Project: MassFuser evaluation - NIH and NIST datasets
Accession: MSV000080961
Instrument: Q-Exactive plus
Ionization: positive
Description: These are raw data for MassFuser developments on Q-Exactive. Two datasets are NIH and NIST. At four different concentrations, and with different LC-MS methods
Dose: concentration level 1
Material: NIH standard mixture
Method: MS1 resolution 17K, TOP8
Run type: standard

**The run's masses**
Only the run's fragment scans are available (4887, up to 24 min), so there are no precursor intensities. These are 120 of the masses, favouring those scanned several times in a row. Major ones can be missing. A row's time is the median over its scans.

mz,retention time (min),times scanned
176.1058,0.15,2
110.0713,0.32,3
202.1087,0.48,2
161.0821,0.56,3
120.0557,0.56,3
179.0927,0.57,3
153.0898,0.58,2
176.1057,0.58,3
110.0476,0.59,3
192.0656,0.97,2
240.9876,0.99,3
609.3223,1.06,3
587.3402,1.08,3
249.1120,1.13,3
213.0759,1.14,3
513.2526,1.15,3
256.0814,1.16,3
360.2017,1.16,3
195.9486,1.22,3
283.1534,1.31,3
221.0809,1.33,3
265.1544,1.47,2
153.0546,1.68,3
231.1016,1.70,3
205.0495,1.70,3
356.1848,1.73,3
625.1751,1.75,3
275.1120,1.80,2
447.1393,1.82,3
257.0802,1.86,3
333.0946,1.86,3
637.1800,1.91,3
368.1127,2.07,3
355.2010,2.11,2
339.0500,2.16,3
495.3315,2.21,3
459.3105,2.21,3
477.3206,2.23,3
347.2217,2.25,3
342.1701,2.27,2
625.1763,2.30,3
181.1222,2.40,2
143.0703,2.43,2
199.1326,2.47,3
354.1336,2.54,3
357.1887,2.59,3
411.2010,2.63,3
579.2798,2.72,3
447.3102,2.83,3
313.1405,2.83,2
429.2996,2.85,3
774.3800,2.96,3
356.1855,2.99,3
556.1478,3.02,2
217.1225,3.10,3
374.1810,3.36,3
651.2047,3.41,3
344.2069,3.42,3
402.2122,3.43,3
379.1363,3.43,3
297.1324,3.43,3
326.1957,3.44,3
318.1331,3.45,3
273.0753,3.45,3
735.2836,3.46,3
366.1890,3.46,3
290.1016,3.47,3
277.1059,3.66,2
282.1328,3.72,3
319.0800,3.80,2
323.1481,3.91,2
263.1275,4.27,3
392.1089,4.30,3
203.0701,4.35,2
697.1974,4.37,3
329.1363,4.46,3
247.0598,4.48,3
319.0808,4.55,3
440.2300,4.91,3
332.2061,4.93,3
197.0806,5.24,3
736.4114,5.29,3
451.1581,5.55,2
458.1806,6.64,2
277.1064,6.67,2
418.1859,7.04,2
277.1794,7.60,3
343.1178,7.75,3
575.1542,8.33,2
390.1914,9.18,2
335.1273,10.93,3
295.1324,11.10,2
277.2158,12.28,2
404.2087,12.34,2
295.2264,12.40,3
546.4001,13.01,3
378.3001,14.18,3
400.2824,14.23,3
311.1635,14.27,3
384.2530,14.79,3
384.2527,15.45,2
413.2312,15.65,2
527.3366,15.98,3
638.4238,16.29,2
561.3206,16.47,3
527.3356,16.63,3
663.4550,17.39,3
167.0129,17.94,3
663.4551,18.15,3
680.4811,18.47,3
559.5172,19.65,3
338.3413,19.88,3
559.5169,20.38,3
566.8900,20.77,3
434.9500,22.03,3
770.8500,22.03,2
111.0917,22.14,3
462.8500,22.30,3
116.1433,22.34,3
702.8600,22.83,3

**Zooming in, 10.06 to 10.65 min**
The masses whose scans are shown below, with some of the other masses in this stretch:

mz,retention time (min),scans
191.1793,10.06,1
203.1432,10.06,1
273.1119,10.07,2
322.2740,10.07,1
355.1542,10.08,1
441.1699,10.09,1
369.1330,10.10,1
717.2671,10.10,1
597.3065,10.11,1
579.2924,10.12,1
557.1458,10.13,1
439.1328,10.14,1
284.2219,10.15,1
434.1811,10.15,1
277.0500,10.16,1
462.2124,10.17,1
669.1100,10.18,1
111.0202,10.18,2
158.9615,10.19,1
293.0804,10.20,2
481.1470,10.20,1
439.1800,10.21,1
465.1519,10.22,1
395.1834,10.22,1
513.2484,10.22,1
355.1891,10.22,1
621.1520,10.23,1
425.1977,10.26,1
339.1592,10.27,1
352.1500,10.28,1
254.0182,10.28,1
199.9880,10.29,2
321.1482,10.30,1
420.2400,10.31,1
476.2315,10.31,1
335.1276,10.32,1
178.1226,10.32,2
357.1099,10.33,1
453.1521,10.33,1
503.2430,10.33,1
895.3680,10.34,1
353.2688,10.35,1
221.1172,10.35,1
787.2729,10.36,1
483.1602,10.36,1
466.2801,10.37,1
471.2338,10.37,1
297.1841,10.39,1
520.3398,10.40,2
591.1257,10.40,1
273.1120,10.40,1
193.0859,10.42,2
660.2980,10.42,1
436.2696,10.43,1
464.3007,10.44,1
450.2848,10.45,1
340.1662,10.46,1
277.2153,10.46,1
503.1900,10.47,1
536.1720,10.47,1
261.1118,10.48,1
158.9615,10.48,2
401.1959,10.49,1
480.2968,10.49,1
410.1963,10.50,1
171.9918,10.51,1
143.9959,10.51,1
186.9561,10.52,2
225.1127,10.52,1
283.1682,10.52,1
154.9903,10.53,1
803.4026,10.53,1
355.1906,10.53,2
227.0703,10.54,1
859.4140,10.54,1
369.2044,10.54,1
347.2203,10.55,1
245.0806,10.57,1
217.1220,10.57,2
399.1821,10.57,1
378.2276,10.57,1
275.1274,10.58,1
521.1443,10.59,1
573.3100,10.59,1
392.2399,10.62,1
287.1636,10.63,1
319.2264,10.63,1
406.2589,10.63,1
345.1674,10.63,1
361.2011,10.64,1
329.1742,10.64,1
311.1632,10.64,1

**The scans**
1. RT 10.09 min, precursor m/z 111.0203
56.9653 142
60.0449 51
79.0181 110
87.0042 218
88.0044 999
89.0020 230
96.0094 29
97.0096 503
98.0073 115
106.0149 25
No confident match or formula.

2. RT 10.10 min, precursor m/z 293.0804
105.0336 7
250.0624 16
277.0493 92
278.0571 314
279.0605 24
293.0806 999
[M+H]+ of C18H12O4; best candidate, uncertain: karanjin, COc1c(-c2ccccc2)oc2c(ccc3occc32)c1=O.
Possible structures for C18H12O4 [M+H]+ (probability): karanjin, COc1c(-c2ccccc2)oc2c(ccc3occc32)c1=O, p=53%; 7-methoxy-8-phenylfuro[3,2-h]chromen-6-one, COc1c(-c2ccccc2)oc2c(ccc3ccoc32)c1=O, p=13%; Ponganone XI, COc1c(-c2ccccc2)oc2cc3occc3cc2c1=O, p=9%; CCc1c(C2=C=CC=C2)oc2c(cc(O)c3occc32)c1=O (in silico), p=4%; not listed, p=21%
Annotated peaks: m/z 277.0493 C17H9O4+ (CH4 lost); m/z 278.0571 C17H10O4+•; m/z 293.0806 C18H13O4+ precursor

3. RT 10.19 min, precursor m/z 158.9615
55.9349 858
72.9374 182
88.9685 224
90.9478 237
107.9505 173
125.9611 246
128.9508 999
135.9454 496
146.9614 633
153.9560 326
Likely salt cluster ion.

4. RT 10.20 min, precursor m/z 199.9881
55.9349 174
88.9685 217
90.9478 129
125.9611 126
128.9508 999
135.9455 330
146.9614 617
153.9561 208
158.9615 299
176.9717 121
Likely inorganic or metal-containing ion.

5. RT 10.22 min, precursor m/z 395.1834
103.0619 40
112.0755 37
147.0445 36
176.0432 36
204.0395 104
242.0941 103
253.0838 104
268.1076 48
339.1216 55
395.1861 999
Losses from the precursor: C4H8 to 339.1216.

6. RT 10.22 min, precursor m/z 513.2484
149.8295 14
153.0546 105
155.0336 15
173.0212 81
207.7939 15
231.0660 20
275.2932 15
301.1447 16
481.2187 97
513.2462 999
Formula candidates: C27H38NaO8+, score 0.13.

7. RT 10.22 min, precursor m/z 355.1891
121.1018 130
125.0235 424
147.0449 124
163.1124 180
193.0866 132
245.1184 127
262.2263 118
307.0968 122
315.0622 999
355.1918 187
Tentative composition C22H27O4+. A better scan would help confirm this.

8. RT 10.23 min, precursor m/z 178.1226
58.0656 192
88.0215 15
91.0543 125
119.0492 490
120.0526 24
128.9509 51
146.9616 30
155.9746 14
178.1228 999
Composition C11H16NO+; not identified further.
Possible structures for C11H16NO [M]+ (probability): (3-formylphenyl)methyl-trimethylazanium, C[N+](C)(C)Cc1cccc(C=O)c1, p=34%; (2-formylphenyl)methyl-trimethylazanium, C[N+](C)(C)Cc1ccccc1C=O, p=27%; trimethyl(phenacyl)azanium, C[N+](C)(C)CC(=O)c1ccccc1, p=16%; (4-formylphenyl)methyl-trimethylazanium, C[N+](C)(C)Cc1ccc(C=O)cc1, p=4%; not listed, p=19%
Annotated peaks: m/z 58.0656 C3H8N+; m/z 91.0543 C7H7+ (C4H9NO lost); m/z 119.0492 C8H7O+ (C3H9N lost); m/z 178.1228 C11H16NO+ precursor

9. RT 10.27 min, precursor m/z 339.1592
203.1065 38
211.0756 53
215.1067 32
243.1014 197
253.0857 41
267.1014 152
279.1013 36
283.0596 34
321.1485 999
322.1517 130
Composition C21H23O4+; not identified further.
Annotated peaks: m/z 211.0756 C14H11O2+; m/z 243.1014 C15H15O3+ (C6H8O lost); m/z 253.0857 C16H13O3+ (C5H10O lost); m/z 267.1014 C17H15O3+ (C4H8O lost); m/z 321.1485 C21H21O3+ (H2O lost)

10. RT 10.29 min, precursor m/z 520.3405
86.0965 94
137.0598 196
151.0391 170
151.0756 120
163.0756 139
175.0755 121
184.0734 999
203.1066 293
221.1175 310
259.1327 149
Composition C26H51NO7P+; not identified further.
Annotated peaks: m/z 86.0965 C5H12N+; m/z 137.0598 C8H9O2+; m/z 151.0391 C8H7O3+; m/z 151.0756 C9H11O2+; m/z 163.0756 C10H11O2+; m/z 175.0755 C11H11O2+; m/z 184.0734 C5H15NO4P+; m/z 203.1066 C13H15O2+; m/z 221.1175 C13H17O3+; m/z 259.1327 C16H19O3+

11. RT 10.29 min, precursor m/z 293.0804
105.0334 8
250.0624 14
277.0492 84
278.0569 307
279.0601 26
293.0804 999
Neutral formula C18H12O4 ([M+H]+); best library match karanjin, SMILES COc1c(-c2ccccc2)oc2c(ccc3occc32)c1=O.
Annotated peaks: m/z 105.0334 C7H5O+; m/z 277.0492 C17H9O4+ (CH4 lost); m/z 278.0569 C17H10O4+•; m/z 293.0804 C18H13O4+ precursor

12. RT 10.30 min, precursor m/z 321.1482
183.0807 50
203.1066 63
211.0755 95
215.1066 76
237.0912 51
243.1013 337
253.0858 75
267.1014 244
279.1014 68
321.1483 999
Composition C21H21O3+; not identified further.
Annotated peaks: m/z 183.0807 C13H11O+; m/z 203.1066 C13H15O2+; m/z 211.0755 C14H11O2+; m/z 215.1066 C14H15O2+; m/z 237.0912 C16H13O2+ (C5H8O lost); m/z 243.1013 C15H15O3+ (C6H6 lost); m/z 253.0858 C16H13O3+ (C5H8 lost); m/z 267.1014 C17H15O3+ (C4H6 lost); m/z 279.1014 C18H15O3+ (C3H6 lost); m/z 321.1483 C21H21O3+ precursor

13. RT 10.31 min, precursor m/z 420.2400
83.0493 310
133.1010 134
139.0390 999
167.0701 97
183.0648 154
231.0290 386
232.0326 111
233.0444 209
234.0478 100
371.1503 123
Formula candidates: C23H34NO6+, score 0.09. By mass alone: 139.0390 C7H7O3+, 133.1010 C10H13+, 83.0493 C5H7O+.

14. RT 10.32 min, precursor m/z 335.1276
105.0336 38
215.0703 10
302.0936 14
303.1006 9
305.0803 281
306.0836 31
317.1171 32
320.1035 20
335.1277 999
Neutral formula C21H18O4 ([M+H]+); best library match Isopongaflavone, SMILES COc1cc2c(c3oc(-c4ccccc4)cc(=O)c13)C=CC(C)(C)O2. The isomer pongaflavone (COc1c(-c2ccccc2)oc2c3c(ccc2c1=O)OC(C)(C)C=C3) fits about as well.
Annotated peaks: m/z 105.0336 C7H5O+; m/z 215.0703 C13H11O3+; m/z 303.1006 C20H15O3+ (CH4O lost); m/z 305.0803 C19H13O4+ (C2H6 lost); m/z 317.1171 C21H17O3+ (H2O lost); m/z 335.1277 C21H19O4+ precursor

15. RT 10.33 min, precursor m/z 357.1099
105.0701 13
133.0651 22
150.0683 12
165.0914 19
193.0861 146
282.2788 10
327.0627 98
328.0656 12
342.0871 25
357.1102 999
Appears at about the same time as scan 14, and the two masses fit one molecule, C21H18O4, as [M+H]+ there and [M+Na]+ here. That would make the ion C21H18NaO4+.
Possible structures for C21H18O4 [M+Na]+ (probability): Isopongaflavone, COc1cc2c(c3oc(-c4ccccc4)cc(=O)c13)C=CC(C)(C)O2, p=16%; pongaflavone, COc1c(-c2ccccc2)oc2c3c(ccc2c1=O)OC(C)(C)C=C3, p=6%; 3-(2-methoxyphenyl)-8,8-dimethylpyrano[2,3-f]chromen-4-one, COc1ccccc1-c1coc2c3c(ccc2c1=O)OC(C)(C)C=C3, p=4%; COc1c2c(cc3oc(-c4ccccc4)cc(=O)c13)OC(C)(C)C=C2, p=3%; not listed, p=71%
Annotated peaks: m/z 105.0701 C8H9+; m/z 133.0651 C9H9O+; m/z 165.0914 C10H13O2+; m/z 193.0861 C11H13O3+; m/z 327.0627 C19H12NaO4+ (C2H6 lost); m/z 342.0871 C20H15NaO4+•; m/z 357.1102 C21H18NaO4+ precursor

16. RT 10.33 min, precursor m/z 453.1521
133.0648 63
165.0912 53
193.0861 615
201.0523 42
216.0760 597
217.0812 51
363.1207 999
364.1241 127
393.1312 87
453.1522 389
Ion C23H26NaO8+, likely [M+Na]+ of C23H26O8; structure open. Likely class: Benzene and substituted derivatives.
Possible structures for C23H26O8 [M+Na]+ (probability): C=CCc1cc(OC)c(OC(CO)C(OC(C)=O)c2ccc3c(c2)OCO3)c(OC)c1 (in silico), p=9%; C=CCc1cc(OC)c(OC(C)C(OC(C)=O)c2cc(O)c3c(c2)OCO3)c(OC)c1 (in silico), p=4%; C=CCc1cc(OC)c(OC(C)C(OC(C)=O)c2cc3c(cc2O)OCO3)c(OC)c1 (in silico), p=3%; not listed, p=84%
Annotated peaks: m/z 133.0648 C9H9O+; m/z 165.0912 C10H13O2+; m/z 193.0861 C11H13O3+; m/z 201.0523 C10H10NaO3+; m/z 216.0760 C11H13NaO3+•; m/z 393.1312 C21H22NaO6+ (C2H4O2 lost); m/z 453.1522 C23H26NaO8+ precursor

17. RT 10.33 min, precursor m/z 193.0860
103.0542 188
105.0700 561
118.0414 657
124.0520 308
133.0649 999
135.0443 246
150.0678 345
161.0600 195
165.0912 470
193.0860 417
Composition C11H13O3+; not identified further.
Annotated peaks: m/z 103.0542 C8H7+ (C3H6O3 lost); m/z 105.0700 C8H9+ (C3H4O3 lost); m/z 118.0414 C8H6O+•; m/z 124.0520 C7H8O2+•; m/z 133.0649 C9H9O+ (C2H4O2 lost); m/z 135.0443 C8H7O2+ (C3H6O lost); m/z 150.0678 C9H10O2+•; m/z 161.0600 C10H9O2+ (CH4O lost); m/z 165.0912 C10H13O2+ (CO lost); m/z 193.0860 C11H13O3+ precursor

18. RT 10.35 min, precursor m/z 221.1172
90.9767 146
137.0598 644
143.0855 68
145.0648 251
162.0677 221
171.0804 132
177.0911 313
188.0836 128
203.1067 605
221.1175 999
Composition C13H17O3+; not identified further.
Annotated peaks: m/z 137.0598 C8H9O2+ (C5H8O lost); m/z 143.0855 C11H11+ (C2H6O3 lost); m/z 145.0648 C10H9O+ (C3H8O2 lost); m/z 162.0677 C10H10O2+•; m/z 171.0804 C12H11O+; m/z 177.0911 C11H13O2+ (C2H4O lost); m/z 188.0836 C12H12O2+•; m/z 203.1067 C13H15O2+ (H2O lost); m/z 221.1175 C13H17O3+ precursor

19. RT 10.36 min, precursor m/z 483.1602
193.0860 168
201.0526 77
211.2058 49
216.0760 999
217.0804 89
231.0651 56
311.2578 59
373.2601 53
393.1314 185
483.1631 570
Ion C24H28NaO9+, likely [M+Na]+ of C24H28O9; structure open.
Annotated peaks: m/z 193.0860 C11H13O3+; m/z 201.0526 C10H10NaO3+; m/z 216.0760 C11H13NaO3+•; m/z 231.0651 C13H11O4+; m/z 483.1631 C24H28NaO9+ precursor

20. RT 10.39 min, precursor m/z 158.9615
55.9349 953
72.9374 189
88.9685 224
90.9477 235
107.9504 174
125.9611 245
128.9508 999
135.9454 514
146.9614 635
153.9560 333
Likely salt cluster ion.

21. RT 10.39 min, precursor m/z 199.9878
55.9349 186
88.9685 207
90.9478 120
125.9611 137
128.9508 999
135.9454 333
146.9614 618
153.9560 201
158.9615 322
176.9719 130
Likely inorganic or metal-containing ion.

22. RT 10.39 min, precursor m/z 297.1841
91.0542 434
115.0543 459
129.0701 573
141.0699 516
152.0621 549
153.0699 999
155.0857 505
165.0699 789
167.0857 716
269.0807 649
Tentative composition C20H25O2+.
Annotated peaks: m/z 91.0542 C7H7+; m/z 115.0543 C9H7+; m/z 129.0701 C10H9+; m/z 141.0699 C11H9+; m/z 152.0621 C12H8+•; m/z 153.0699 C12H9+; m/z 155.0857 C12H11+; m/z 165.0699 C13H9+; m/z 167.0857 C13H11+

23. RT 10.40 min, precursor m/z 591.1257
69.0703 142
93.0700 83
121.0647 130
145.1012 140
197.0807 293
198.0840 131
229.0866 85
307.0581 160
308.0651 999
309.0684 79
Tentative composition C32H24NaO10+.
Annotated peaks: m/z 69.0703 C5H9+; m/z 93.0700 C7H9+; m/z 121.0647 C8H9O+; m/z 145.1012 C11H13+; m/z 197.0807 C10H13O4+; m/z 229.0866 C14H13O3+; m/z 307.0581 C16H12NaO5+; m/z 308.0651 C16H13NaO5+•

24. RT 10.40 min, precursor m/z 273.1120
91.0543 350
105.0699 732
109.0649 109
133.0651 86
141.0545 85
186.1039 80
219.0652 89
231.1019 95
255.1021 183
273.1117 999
Ion C16H17O4+, likely [M+H]+ of C16H16O4; structure open. Likely class: Linear 1,3-diarylpropanoids.
Annotated peaks: m/z 91.0543 C7H7+; m/z 105.0699 C8H9+; m/z 109.0649 C7H9O+; m/z 133.0651 C9H9O+; m/z 141.0545 C7H9O3+; m/z 186.1039 C13H14O+•; m/z 219.0652 C12H11O4+ (C4H6 lost); m/z 231.1019 C14H15O3+ (C2H2O lost); m/z 255.1021 C16H15O3+ (H2O lost); m/z 273.1117 C16H17O4+ precursor

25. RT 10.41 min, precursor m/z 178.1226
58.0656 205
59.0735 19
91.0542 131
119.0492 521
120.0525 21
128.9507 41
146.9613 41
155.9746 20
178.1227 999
Composition C11H16NO+; not identified further.
Possible structures for C11H16NO [M]+ (probability): (3-formylphenyl)methyl-trimethylazanium, C[N+](C)(C)Cc1cccc(C=O)c1, p=34%; (2-formylphenyl)methyl-trimethylazanium, C[N+](C)(C)Cc1ccccc1C=O, p=27%; trimethyl(phenacyl)azanium, C[N+](C)(C)CC(=O)c1ccccc1, p=16%; (4-formylphenyl)methyl-trimethylazanium, C[N+](C)(C)Cc1ccc(C=O)cc1, p=4%; not listed, p=19%
Annotated peaks: m/z 58.0656 C3H8N+; m/z 91.0542 C7H7+ (C4H9NO lost); m/z 119.0492 C8H7O+ (C3H9N lost); m/z 178.1227 C11H16NO+ precursor

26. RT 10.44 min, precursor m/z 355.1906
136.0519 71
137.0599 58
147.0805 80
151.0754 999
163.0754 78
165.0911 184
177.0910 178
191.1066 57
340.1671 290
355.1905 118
Composition C22H27O4+; not identified further.
Annotated peaks: m/z 137.0599 C8H9O2+; m/z 147.0805 C10H11O+; m/z 151.0754 C9H11O2+; m/z 163.0754 C10H11O2+; m/z 165.0911 C10H13O2+; m/z 177.0910 C11H13O2+; m/z 191.1066 C12H15O2+; m/z 340.1671 C21H24O4+•; m/z 355.1905 C22H27O4+ precursor

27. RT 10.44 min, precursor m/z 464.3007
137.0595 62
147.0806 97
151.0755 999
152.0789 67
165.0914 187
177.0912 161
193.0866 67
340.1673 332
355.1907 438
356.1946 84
Ion C26H42NO6+, likely [M+NH4]+ of C26H38O6; structure open.
Annotated peaks: m/z 137.0595 C8H9O2+; m/z 147.0806 C10H11O+; m/z 151.0755 C9H11O2+; m/z 165.0914 C10H13O2+; m/z 177.0912 C11H13O2+; m/z 193.0866 C11H13O3+

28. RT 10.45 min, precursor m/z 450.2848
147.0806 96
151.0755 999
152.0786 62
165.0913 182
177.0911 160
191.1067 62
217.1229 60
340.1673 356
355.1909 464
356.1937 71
Level 3: related to the [M+NH4]+ ion of 4-[(2R,3R)-3-[(3,4-dimethoxyphenyl)methyl]-4-methoxy-2-(methoxymethyl)butyl]-1,2-dimethoxybenzene, COCC(Cc1ccc(OC)c(OC)c1)C(COC)Cc1ccc(OC)c(OC)c1, with +CH2 (+14.0157 Da). That gives C25H36O6 ([M+NH4]+). Most simply one more CH2 (methylated form or homolog), position undetermined. The link is tentative.
Annotated peaks: m/z 147.0806 C10H11O+; m/z 151.0755 C9H11O2+; m/z 165.0913 C10H13O2+; m/z 177.0911 C11H13O2+; m/z 191.1067 C12H15O2+; m/z 217.1229 C14H17O2+; m/z 355.1909 C22H27O4+

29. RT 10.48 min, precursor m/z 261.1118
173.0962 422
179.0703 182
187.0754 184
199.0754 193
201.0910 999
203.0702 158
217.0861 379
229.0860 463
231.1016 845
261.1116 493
Composition C15H17O4+; not identified further.
Annotated peaks: m/z 173.0962 C12H13O+ (C3H4O3 lost); m/z 179.0703 C10H11O3+ (C5H6O lost); m/z 187.0754 C12H11O2+ (C3H6O2 lost); m/z 199.0754 C13H11O2+ (C2H6O2 lost); m/z 201.0910 C13H13O2+ (C2H4O2 lost); m/z 203.0702 C12H11O3+ (C3H6O lost); m/z 217.0861 C13H13O3+ (C2H4O lost); m/z 229.0860 C14H13O3+ (CH4O lost); m/z 231.1016 C14H15O3+ (CH2O lost); m/z 261.1116 C15H17O4+ precursor

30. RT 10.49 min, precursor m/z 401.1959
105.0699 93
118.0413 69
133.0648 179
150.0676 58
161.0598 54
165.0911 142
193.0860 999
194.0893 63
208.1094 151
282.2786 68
Putatively 2-(4-Allyl-2,6-dimethoxyphenoxy)-1-(3,4,5-trimethoxyphenyl)-1-propanol (C23H30O7, [M+H-H2O]+): C=CCc1cc(OC)c(OC(C)C(O)c2cc(OC)c(OC)c(OC)c2)c(OC)c1.
Annotated peaks: m/z 105.0699 C8H9+; m/z 133.0648 C9H9O+; m/z 161.0598 C10H9O2+; m/z 165.0911 C10H13O2+; m/z 193.0860 C11H13O3+ from *Oc1c(OC)cc(CC=C)cc1OC; m/z 208.1094 C12H16O3+•

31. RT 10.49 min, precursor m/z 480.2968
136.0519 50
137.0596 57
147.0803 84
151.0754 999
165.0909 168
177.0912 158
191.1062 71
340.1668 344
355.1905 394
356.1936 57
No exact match. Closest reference: 4-[(2R,3R)-3-[(3,4-dimethoxyphenyl)methyl]-4-methoxy-2-(methoxymethyl)butyl]-1,2-dimethoxybenzene, COCC(Cc1ccc(OC)c(OC)c1)C(COC)Cc1ccc(OC)c(OC)c1 ([M+NH4]+ 436.2694), shifted by +44.0262 (+C2H4O). Ion C26H42NO7+, neutral C26H38O7. The link is tentative.
Annotated peaks: m/z 137.0596 C8H9O2+; m/z 147.0803 C10H11O+; m/z 151.0754 C9H11O2+; m/z 165.0909 C10H13O2+; m/z 177.0912 C11H13O2+; m/z 191.1062 C12H15O2+

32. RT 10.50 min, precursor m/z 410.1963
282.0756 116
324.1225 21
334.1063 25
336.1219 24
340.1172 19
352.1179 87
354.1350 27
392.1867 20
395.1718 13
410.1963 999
Ion C24H28NO5+, likely [M+H]+ of C24H27NO5; structure open.
Annotated peaks: m/z 282.0756 C16H12NO4+; m/z 324.1225 C19H18NO4+ (C5H10O lost); m/z 336.1219 C20H18NO4+ (C4H10O lost); m/z 340.1172 C19H18NO5+ (C5H10 lost); m/z 352.1179 C20H18NO5+ (C4H10 lost); m/z 354.1350 C20H20NO5+ (C4H8 lost); m/z 392.1867 C24H26NO4+ (H2O lost); m/z 395.1718 C23H25NO5+•; m/z 410.1963 C24H28NO5+ precursor

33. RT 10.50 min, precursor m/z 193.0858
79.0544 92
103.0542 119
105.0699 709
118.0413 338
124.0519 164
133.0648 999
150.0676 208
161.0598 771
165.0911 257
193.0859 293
Composition C11H13O3+; not identified further.
Annotated peaks: m/z 79.0544 C6H7+; m/z 103.0542 C8H7+ (C3H6O3 lost); m/z 105.0699 C8H9+ (C3H4O3 lost); m/z 118.0413 C8H6O+•; m/z 124.0519 C7H8O2+•; m/z 133.0648 C9H9O+ (C2H4O2 lost); m/z 150.0676 C9H10O2+•; m/z 161.0598 C10H9O2+ (CH4O lost); m/z 165.0911 C10H13O2+ (CO lost); m/z 193.0859 C11H13O3+ precursor

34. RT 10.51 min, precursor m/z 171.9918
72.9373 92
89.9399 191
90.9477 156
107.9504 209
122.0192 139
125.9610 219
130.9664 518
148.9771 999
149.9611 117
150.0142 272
Likely inorganic or metal-containing ion.

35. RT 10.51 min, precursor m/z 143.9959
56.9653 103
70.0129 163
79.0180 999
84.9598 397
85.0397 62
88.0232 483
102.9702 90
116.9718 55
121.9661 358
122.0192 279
By mass alone: 79.0180 C5H3O+.

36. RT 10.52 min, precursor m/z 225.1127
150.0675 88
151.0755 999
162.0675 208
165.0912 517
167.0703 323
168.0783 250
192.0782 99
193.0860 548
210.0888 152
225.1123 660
Composition C12H17O4+; not identified further.
Possible structures (probability): Acoramone, COc1cc(OC)c(OC)cc1CC(C)=O as [M+H]+, p=18%; 1-(2,4,5-trimethoxyphenyl)propane-1,2-diol, COc1cc(OC)c(C(O)C(C)O)cc1OC as [M+H-H2O]+, p=4%; 2-methyl-3-(2,4,5-trimethoxyphenyl)oxirane, COc1cc(OC)c(C2OC2C)cc1OC as [M+H]+, p=4%; not listed, p=74%
Annotated peaks: m/z 151.0755 C9H11O2+ (C3H6O2 lost); m/z 162.0675 C10H10O2+•; m/z 165.0912 C10H13O2+ (C2H4O2 lost); m/z 167.0703 C9H11O3+ (C3H6O lost); m/z 168.0783 C9H12O3+•; m/z 193.0860 C11H13O3+ (CH4O lost); m/z 210.0888 C11H14O4+•; m/z 225.1123 C12H17O4+ precursor

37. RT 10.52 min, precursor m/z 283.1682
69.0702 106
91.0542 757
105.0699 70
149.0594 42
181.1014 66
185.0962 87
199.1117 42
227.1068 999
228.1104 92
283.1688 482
Level 3: related to the [M+H]+ ion of 3-methoxy-5-(2-phenylethyl)-2-prenylphenol, COc1cc(CCc2ccccc2)cc(O)c1CC=C(C)C, with -CH2 (-14.0157 Da). That gives C19H22O2 ([M+H]+). Most simply one CH2 fewer (demethylated form or lower homolog), position undetermined. The formula is firmer than the structure.
Annotated peaks: m/z 91.0542 C7H7+; m/z 105.0699 C8H9+; m/z 149.0594 C9H9O2+; m/z 181.1014 C14H13+; m/z 199.1117 C14H15O+ (C5H8O lost); m/z 227.1068 C15H15O2+ (C4H8 lost); m/z 283.1688 C19H23O2+ precursor

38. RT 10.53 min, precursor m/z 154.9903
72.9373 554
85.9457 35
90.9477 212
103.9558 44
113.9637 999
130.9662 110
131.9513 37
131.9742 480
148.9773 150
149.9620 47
Likely inorganic or metal-containing ion.

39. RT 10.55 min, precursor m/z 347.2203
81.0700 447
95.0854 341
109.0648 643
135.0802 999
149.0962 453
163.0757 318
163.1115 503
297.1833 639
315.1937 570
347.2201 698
Tentative composition C21H31O4+.
Possible structures for C21H30O4 [M+H]+ (probability): Clerodermic acid methyl ester, COC(=O)C1=CCCC2C1(C)CCC(C)C2(C)CCC1=CC(=O)OC1, p=9%; COC1C=C(CCC2(C)C(C)CCC3(C)C(C=O)=CCCC32)C(=O)O1, p=4%; not listed, p=87%
Annotated peaks: m/z 81.0700 C6H9+; m/z 95.0854 C7H11+; m/z 109.0648 C7H9O+; m/z 135.0802 C9H11O+; m/z 149.0962 C10H13O+; m/z 163.0757 C10H11O2+; m/z 163.1115 C11H15O+; m/z 297.1833 C20H25O2+; m/z 315.1937 C20H27O3+ (CH4O lost); m/z 347.2201 C21H31O4+ precursor

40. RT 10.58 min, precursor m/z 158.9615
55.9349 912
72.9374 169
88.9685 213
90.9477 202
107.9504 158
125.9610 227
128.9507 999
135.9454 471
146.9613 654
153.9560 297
Likely salt cluster ion.

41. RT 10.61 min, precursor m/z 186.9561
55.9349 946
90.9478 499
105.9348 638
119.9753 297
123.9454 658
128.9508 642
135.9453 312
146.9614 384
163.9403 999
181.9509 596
Likely inorganic or metal-containing ion.

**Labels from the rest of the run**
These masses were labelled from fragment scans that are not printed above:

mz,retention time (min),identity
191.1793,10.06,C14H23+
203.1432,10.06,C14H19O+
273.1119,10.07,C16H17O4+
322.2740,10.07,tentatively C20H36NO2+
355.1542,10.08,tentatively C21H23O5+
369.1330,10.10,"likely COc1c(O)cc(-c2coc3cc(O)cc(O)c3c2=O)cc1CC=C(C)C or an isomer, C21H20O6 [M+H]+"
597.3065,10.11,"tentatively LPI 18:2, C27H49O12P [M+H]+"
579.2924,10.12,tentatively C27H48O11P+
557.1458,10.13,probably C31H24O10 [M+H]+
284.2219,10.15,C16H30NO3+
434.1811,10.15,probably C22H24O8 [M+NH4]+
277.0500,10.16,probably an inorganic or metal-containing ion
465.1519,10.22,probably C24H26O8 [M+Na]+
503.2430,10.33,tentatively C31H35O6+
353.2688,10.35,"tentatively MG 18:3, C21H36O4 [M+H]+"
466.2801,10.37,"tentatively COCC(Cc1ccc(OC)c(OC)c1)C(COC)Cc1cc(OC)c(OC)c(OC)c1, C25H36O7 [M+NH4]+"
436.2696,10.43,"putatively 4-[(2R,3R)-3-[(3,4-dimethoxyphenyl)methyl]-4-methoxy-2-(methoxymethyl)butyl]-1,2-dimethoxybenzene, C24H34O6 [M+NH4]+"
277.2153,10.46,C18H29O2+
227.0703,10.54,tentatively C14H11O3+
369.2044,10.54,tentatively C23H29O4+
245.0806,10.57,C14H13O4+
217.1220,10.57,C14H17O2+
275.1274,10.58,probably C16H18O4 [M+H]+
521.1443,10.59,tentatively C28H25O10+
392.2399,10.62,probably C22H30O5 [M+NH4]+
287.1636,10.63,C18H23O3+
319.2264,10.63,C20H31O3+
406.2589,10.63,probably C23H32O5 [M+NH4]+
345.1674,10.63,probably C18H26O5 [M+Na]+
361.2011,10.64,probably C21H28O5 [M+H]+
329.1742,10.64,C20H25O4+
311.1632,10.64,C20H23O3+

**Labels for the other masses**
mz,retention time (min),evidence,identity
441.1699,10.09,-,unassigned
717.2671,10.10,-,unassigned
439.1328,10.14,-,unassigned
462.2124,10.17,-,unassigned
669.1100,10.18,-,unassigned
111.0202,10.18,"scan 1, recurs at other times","unassigned (perhaps background, or a peak's tail)"
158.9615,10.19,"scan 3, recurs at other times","probably a salt cluster ion (perhaps background, or a peak's tail)"
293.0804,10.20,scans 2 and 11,"putatively karanjin, C18H12O4 [M+H]+"
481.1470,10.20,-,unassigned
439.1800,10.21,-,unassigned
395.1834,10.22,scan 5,unassigned
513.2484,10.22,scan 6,unassigned
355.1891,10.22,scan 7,tentatively C22H27O4+
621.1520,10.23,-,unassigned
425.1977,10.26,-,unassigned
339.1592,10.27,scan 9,C21H23O4+
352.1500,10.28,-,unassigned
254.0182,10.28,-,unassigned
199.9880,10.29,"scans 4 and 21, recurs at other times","probably an inorganic or metal-containing ion (perhaps background, or a peak's tail)"
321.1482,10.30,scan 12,C21H21O3+
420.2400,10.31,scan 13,unassigned
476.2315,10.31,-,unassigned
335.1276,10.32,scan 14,"putatively Isopongaflavone or an isomer, C21H18O4 [M+H]+"
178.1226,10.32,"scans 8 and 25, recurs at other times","C11H16NO+ (perhaps background, or a peak's tail)"
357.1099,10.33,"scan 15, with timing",probably [M+Na]+ of the molecule that gives 335.1276 (putatively Isopongaflavone or an isomer)
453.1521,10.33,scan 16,probably C23H26O8 [M+Na]+
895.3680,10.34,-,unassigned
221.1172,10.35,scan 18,C13H17O3+
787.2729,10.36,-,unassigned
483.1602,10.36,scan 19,probably C24H28O9 [M+Na]+
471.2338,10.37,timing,probably [M+Na]+ of the molecule that gives 466.2801 (C25H36O7)
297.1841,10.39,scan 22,tentatively C20H25O2+
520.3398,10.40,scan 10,C26H51NO7P+
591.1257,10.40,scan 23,tentatively C32H24NaO10+
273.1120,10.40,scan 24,probably C16H16O4 [M+H]+
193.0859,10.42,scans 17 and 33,C11H13O3+
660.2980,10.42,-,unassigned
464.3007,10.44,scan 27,probably C26H38O6 [M+NH4]+
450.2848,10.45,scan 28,probably C25H36O6 [M+NH4]+
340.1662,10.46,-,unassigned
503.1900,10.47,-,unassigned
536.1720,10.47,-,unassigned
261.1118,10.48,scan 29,C15H17O4+
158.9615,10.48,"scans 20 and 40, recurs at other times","probably a salt cluster ion (perhaps background, or a peak's tail)"
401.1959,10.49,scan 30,"putatively 2-(4-Allyl-2,6-dimethoxyphenoxy)-1-(3,4,5-trimethoxyphenyl)-1-propanol, C23H30O7 [M+H-H2O]+"
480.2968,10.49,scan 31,probably C26H38O7 [M+NH4]+
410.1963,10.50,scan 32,probably C24H27NO5 [M+H]+
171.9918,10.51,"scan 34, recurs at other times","probably an inorganic or metal-containing ion (perhaps background, or a peak's tail)"
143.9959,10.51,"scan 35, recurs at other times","unassigned (perhaps background, or a peak's tail)"
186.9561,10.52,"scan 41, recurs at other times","probably an inorganic or metal-containing ion (perhaps background, or a peak's tail)"
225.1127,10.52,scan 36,C12H17O4+
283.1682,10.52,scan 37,probably C19H22O2 [M+H]+
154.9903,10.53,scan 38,probably an inorganic or metal-containing ion
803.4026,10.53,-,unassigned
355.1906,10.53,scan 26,C22H27O4+
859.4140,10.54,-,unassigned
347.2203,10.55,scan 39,tentatively C21H31O4+
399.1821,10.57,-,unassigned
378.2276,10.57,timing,probably [M+NH4]+ of the molecule that gives 361.2011 (C21H28O5)
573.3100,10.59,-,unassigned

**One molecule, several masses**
- At 10.32 min, 2 masses probably come from one molecule, putatively Isopongaflavone or an isomer (C21H18O4): 335.1276 [M+H]+ and 357.1099 [M+Na]+.
- At 10.37 min, 2 masses probably come from one molecule, tentatively COCC(Cc1ccc(OC)c(OC)c1)C(COC)Cc1cc(OC)c(OC)c(OC)c1 (C25H36O7): 466.2801 [M+NH4]+ and 471.2338 [M+Na]+.
- At 10.64 min, 2 masses probably come from one molecule, C21H28O5: 361.2011 [M+H]+ and 378.2276 [M+NH4]+.